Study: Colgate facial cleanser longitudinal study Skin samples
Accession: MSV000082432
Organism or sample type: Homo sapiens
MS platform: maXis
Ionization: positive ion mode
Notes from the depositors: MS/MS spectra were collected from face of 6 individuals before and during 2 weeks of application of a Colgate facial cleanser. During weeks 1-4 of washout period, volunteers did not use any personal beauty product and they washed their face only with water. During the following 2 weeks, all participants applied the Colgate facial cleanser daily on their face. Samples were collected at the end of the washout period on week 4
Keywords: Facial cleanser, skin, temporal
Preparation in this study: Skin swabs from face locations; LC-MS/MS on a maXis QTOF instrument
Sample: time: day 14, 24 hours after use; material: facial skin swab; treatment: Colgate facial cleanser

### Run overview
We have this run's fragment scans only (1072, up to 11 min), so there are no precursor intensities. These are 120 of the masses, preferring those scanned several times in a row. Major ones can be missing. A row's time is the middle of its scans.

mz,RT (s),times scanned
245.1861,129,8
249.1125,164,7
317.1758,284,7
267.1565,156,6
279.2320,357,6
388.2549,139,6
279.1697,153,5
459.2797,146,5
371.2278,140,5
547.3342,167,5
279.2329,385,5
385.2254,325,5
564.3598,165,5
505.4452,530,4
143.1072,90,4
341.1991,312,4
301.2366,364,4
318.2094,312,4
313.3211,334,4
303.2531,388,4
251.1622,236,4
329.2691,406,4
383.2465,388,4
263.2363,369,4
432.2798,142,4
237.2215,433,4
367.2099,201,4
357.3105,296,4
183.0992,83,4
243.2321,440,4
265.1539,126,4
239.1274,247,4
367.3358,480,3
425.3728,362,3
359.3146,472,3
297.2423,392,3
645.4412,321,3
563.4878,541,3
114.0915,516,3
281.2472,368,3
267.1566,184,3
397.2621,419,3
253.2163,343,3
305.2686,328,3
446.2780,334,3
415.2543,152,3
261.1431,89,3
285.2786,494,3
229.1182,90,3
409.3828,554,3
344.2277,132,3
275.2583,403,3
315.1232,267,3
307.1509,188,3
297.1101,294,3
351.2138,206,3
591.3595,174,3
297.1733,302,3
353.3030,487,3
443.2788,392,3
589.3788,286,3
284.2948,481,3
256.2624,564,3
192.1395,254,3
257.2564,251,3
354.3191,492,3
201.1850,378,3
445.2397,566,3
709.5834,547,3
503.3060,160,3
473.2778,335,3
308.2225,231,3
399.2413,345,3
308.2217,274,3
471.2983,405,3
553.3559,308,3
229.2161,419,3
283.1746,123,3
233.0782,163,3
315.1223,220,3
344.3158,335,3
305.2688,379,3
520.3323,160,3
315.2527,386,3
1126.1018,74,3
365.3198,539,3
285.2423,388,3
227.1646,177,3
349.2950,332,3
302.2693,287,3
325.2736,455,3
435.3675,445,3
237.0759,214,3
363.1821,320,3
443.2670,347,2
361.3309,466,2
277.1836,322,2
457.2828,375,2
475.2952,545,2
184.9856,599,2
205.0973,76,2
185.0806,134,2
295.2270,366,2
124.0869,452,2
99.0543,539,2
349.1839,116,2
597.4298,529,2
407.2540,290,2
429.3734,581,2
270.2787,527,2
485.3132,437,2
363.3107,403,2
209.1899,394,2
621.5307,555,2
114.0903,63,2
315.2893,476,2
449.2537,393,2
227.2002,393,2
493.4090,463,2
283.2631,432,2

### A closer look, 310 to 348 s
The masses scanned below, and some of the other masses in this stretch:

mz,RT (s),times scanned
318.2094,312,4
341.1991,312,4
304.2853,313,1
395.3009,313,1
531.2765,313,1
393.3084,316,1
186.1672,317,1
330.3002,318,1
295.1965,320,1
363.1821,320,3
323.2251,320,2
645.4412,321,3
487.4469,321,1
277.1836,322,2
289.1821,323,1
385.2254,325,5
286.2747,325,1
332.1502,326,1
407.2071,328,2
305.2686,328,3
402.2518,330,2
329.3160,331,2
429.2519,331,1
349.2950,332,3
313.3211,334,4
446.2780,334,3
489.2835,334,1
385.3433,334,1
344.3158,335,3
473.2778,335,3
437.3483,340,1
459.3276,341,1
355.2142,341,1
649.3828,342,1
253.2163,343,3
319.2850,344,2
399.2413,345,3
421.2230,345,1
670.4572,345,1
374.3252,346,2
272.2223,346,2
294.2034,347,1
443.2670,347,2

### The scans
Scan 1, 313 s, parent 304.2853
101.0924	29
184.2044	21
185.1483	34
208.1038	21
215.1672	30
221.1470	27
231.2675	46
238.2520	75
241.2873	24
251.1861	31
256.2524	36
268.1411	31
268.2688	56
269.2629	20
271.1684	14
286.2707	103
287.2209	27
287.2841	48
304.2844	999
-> The ion is C17H38NO3+. A better scan would help confirm this.

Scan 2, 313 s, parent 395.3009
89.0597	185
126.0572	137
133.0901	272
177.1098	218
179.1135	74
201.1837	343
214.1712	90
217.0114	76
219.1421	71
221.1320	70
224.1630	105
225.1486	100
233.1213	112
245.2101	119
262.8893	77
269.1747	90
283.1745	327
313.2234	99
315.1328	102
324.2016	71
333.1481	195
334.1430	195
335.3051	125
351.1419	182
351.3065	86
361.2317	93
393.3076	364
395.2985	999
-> Best ion formula, uncertain: C20H43O7+. A better scan would help confirm this.

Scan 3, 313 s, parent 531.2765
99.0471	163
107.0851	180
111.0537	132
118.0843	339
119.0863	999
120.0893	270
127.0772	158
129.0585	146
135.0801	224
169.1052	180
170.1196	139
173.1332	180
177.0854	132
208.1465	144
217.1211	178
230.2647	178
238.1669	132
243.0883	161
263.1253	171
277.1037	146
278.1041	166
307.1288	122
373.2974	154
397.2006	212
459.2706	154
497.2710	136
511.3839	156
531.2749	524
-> Fragments with one fitting formula: 173.1332 C13H17+, 119.0863 C9H11+. No formula scored well. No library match.

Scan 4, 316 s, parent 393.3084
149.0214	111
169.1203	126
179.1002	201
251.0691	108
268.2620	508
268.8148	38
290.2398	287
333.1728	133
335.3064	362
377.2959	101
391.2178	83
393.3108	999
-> [M+Na]+ of C21H42N2O3; probably Myristamidopropyl betaine, CCCCCCCCCCCCCC(=O)NCCC[N+](C)(C)CC(=O)[O-] or a near isomer. Confidence 0.82.
Annotated peaks: 169.1203 = C8H18NaO2+ | 268.2620 = C17H34NO+ loss of C4H8NNaO2 | 335.3064 = C21H39N2O+ | 393.3108 = C21H42N2NaO3+ precursor

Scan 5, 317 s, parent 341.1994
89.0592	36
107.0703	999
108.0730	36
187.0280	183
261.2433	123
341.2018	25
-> [M+H]+ of C15H32O6S; a weak lead is 2-(2-undecoxyethoxy)ethyl hydrogen sulfate, CCCCCCCCCCCOCCOCCOS(=O)(=O)O or something close to it. Confidence 0.59.
Annotated peaks: 107.0703 = C4H11O3+ | 187.0280 = C4H11O6S+ loss of C11H22 | 261.2433 = C15H33O3+ loss of SO3 | 341.2018 = C15H33O6S+ precursor

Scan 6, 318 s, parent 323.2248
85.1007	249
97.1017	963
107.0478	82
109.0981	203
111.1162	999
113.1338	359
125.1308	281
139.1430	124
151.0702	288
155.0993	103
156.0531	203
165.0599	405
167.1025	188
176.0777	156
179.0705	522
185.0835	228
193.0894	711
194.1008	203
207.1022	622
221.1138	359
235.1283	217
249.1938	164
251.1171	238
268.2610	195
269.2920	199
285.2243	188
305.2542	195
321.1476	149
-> Fragments with one fitting formula: 113.1338 C8H17+, 111.1162 C8H15+, 97.1017 C7H13+, 85.1007 C6H13+. No formula scored well. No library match.

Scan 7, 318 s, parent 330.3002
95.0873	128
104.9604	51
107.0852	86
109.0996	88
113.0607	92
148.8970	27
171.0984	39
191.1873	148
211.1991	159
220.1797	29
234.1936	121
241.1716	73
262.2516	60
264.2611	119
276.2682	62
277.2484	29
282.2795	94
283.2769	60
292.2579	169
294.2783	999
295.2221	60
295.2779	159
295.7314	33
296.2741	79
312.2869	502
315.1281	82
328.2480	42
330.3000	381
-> The ion is C19H40NO3+.

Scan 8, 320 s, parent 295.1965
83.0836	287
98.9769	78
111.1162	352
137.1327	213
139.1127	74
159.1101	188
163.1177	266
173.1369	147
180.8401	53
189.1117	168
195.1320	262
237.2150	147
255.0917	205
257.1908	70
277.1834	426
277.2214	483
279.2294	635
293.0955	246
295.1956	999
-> Fragments with one fitting formula: 111.1162 C8H15+. No formula scored well. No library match.

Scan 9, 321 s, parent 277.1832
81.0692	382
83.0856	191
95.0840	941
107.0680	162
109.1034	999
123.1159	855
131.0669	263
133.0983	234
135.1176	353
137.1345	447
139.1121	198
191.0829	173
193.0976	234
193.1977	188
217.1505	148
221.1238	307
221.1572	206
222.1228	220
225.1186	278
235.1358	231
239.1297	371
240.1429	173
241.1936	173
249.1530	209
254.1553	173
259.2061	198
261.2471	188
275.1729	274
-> Mass differences fit C2H4 to 249.1530, C3H6 to 235.1358. Fragments with one fitting formula: 83.0856 C6H11+. No formula scored well. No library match.

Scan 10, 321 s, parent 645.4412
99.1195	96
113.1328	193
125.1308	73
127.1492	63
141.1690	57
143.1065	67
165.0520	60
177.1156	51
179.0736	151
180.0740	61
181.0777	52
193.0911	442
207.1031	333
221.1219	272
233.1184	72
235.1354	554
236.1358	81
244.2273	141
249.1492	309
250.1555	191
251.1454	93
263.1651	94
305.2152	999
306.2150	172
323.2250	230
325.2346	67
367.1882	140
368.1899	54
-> The ion is C32H69O8S2+. Confidence 0.95.
Annotated peaks: 113.1328 = C8H17+ | 127.1492 = C9H19+ | 143.1065 = C8H15O2+ | 179.0736 = C7H15O3S+ | 207.1031 = C12H15O3+ | 221.1219 = C10H21O3S+ | 233.1184 = C14H17O3+ | 235.1354 = C11H23O3S+ | 249.1492 = C15H21O3+ | 251.1454 = C15H23OS+ | 263.1651 = C16H23O3+ | 305.2152 = C16H33O3S+ | 323.2250 = C16H35O4S+

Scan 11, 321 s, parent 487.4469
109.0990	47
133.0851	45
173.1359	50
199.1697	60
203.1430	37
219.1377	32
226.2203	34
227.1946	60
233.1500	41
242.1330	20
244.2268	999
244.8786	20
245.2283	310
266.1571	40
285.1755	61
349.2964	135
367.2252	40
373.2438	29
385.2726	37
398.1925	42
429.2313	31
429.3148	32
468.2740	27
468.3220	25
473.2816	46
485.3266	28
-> The ion is C28H59N2O4+. A better scan would help confirm this. Confidence 0.94.
Annotated peaks: 199.1697 = C12H23O2+ | 233.1500 = C10H21N2O4+ | 244.2268 = C14H30NO2+

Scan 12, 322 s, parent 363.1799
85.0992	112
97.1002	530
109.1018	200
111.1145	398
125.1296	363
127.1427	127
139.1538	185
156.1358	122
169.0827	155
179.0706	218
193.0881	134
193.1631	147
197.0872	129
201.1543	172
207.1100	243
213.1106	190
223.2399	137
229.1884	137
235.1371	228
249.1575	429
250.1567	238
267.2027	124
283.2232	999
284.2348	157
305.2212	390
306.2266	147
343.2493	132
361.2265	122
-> Best ion formula, uncertain: C15H32NaO6S+. A better scan would help confirm this. Much of the strong signal is not assigned to this ion.

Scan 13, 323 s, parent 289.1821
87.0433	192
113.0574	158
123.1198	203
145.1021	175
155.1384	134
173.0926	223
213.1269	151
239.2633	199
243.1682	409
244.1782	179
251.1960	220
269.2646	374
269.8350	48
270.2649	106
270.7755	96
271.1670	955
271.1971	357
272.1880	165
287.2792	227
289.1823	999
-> Fragments with one fitting formula: 145.1021 C11H13+, 87.0433 C4H7O2+. No formula scored well. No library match.

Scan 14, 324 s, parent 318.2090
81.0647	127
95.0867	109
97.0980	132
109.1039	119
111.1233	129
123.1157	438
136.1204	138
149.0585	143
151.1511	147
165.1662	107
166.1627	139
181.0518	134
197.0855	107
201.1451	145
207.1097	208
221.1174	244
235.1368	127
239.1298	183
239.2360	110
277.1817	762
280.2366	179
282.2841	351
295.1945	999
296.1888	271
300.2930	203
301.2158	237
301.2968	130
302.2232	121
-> Best ion formula, uncertain: C16H32NO3S+. A better scan would help confirm this.

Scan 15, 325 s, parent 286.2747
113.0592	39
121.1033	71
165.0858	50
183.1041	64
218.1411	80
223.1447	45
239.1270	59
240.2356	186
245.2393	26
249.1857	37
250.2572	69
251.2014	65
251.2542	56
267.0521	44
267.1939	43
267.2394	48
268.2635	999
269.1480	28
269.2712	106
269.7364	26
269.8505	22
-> The ion is C17H36NO2+. A better scan would help confirm this. Confidence 0.97.
Annotated peaks: 268.2635 = C17H34NO+ loss of H2O

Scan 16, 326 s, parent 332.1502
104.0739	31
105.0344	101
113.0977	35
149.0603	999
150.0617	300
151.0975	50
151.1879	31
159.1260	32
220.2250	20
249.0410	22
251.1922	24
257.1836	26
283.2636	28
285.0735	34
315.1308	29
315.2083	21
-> C18H22NO5+; most likely C18H18O5 as [M+NH4]+. No structure assigned. A better scan would help confirm this. Confidence 0.71.
Chance of each structure for C18H18O5 [M+NH4]+: Diethylene glycol dibenzoate, O=C(OCCOCCOC(=O)c1ccccc1)c1ccccc1 (32%) | not listed (68%)
Annotated peaks: 105.0344 = C7H5O+ | 149.0603 = C9H9O2+ loss of C9H13NO3 | 151.0975 = C6H15O4+ loss of C12H7NO

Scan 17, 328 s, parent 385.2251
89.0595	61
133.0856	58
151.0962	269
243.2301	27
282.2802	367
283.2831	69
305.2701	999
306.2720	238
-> [M+H]+ of C17H36O7S; a weak lead is 2-[2-(2-undecoxyethoxy)ethoxy]ethyl hydrogen sulfate, CCCCCCCCCCCOCCOCCOCCOS(=O)(=O)O or something close to it. Confidence 0.61. Likely class: Organic sulfuric acids and derivatives.
Annotated peaks: 89.0595 = C4H9O2+ | 133.0856 = C6H13O3+ | 151.0962 = C6H15O4+ | 305.2701 = C17H37O4+ loss of SO3

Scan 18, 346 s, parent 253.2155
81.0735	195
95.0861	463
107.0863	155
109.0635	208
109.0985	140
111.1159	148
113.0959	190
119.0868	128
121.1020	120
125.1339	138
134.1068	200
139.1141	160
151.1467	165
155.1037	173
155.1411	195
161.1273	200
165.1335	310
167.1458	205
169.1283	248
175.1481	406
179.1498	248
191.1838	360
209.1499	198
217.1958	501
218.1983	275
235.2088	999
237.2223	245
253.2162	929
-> Best ion formula, uncertain: C16H29O2+.

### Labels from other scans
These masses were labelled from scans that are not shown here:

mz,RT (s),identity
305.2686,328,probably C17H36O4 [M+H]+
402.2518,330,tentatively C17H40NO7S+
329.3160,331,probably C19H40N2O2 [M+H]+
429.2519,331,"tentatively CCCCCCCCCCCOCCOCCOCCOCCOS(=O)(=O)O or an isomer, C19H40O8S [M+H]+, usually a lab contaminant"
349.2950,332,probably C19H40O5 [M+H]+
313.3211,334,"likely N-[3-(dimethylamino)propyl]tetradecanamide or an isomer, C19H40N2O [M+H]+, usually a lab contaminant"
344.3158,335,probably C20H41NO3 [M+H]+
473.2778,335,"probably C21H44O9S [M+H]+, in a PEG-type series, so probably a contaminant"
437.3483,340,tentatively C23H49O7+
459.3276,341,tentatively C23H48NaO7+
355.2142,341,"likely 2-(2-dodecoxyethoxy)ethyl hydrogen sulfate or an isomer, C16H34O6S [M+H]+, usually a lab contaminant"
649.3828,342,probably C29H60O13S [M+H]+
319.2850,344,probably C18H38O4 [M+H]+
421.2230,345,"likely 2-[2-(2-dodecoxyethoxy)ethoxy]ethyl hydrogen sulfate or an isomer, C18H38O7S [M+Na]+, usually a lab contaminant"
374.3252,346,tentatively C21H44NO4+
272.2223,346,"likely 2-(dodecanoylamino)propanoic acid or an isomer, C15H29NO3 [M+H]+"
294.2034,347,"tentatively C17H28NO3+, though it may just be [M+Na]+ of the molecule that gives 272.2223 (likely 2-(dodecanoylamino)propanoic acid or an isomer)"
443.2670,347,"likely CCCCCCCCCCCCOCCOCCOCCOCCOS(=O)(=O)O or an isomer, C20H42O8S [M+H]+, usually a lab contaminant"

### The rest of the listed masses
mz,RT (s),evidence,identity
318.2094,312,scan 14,tentatively C16H32NO3S+
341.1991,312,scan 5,"tentatively 2-(2-undecoxyethoxy)ethyl hydrogen sulfate or an isomer, C15H32O6S [M+H]+, usually a lab contaminant"
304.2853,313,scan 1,probably C17H38NO3+
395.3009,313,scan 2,tentatively C20H43O7+
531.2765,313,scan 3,not assigned
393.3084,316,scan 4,"likely Myristamidopropyl betaine or an isomer, C21H42N2O3 [M+Na]+, usually a lab contaminant"
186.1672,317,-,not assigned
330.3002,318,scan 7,probably C19H40NO3+
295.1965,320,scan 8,not assigned
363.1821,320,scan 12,tentatively C15H32NaO6S+ (the spectrum may be mixed)
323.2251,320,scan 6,not assigned
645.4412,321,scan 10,C32H69O8S2+
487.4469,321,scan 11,probably C28H59N2O4+
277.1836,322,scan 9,not assigned
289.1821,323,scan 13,not assigned
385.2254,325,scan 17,"tentatively 2-[2-(2-undecoxyethoxy)ethoxy]ethyl hydrogen sulfate or an isomer, C17H36O7S [M+H]+, usually a lab contaminant"
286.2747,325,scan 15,probably C17H36NO2+
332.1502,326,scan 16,probably C18H18O5 [M+NH4]+
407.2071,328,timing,"probably [M+Na]+ of the molecule that gives 385.2254 (C17H36O7S), usually a lab contaminant"
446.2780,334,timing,"probably [M+NH4]+ of the molecule that gives 429.2519 (tentatively CCCCCCCCCCCOCCOCCOCCOCCOS(=O)(=O)O or an isomer), usually a lab contaminant"
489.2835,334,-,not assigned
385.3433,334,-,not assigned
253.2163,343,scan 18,tentatively C16H29O2+
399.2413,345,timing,"probably [M+H]+ of the molecule that gives 421.2230 (C18H38O7S), usually a lab contaminant"
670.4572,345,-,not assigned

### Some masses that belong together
- At 325 s, 2 masses probably come from one molecule, tentatively 2-[2-(2-undecoxyethoxy)ethoxy]ethyl hydrogen sulfate or an isomer (C17H36O7S), usually a lab contaminant: 385.2254 [M+H]+ and 407.2071 [M+Na]+.
- At 331 s, 2 masses probably come from one molecule, tentatively CCCCCCCCCCCOCCOCCOCCOCCOS(=O)(=O)O or an isomer (C19H40O8S), usually a lab contaminant: 429.2519 [M+H]+ and 446.2780 [M+NH4]+.
- At 345 s, 2 masses probably come from one molecule, likely 2-[2-(2-dodecoxyethoxy)ethoxy]ethyl hydrogen sulfate or an isomer (C18H38O7S), usually a lab contaminant: 421.2230 [M+Na]+ and 399.2413 [M+H]+.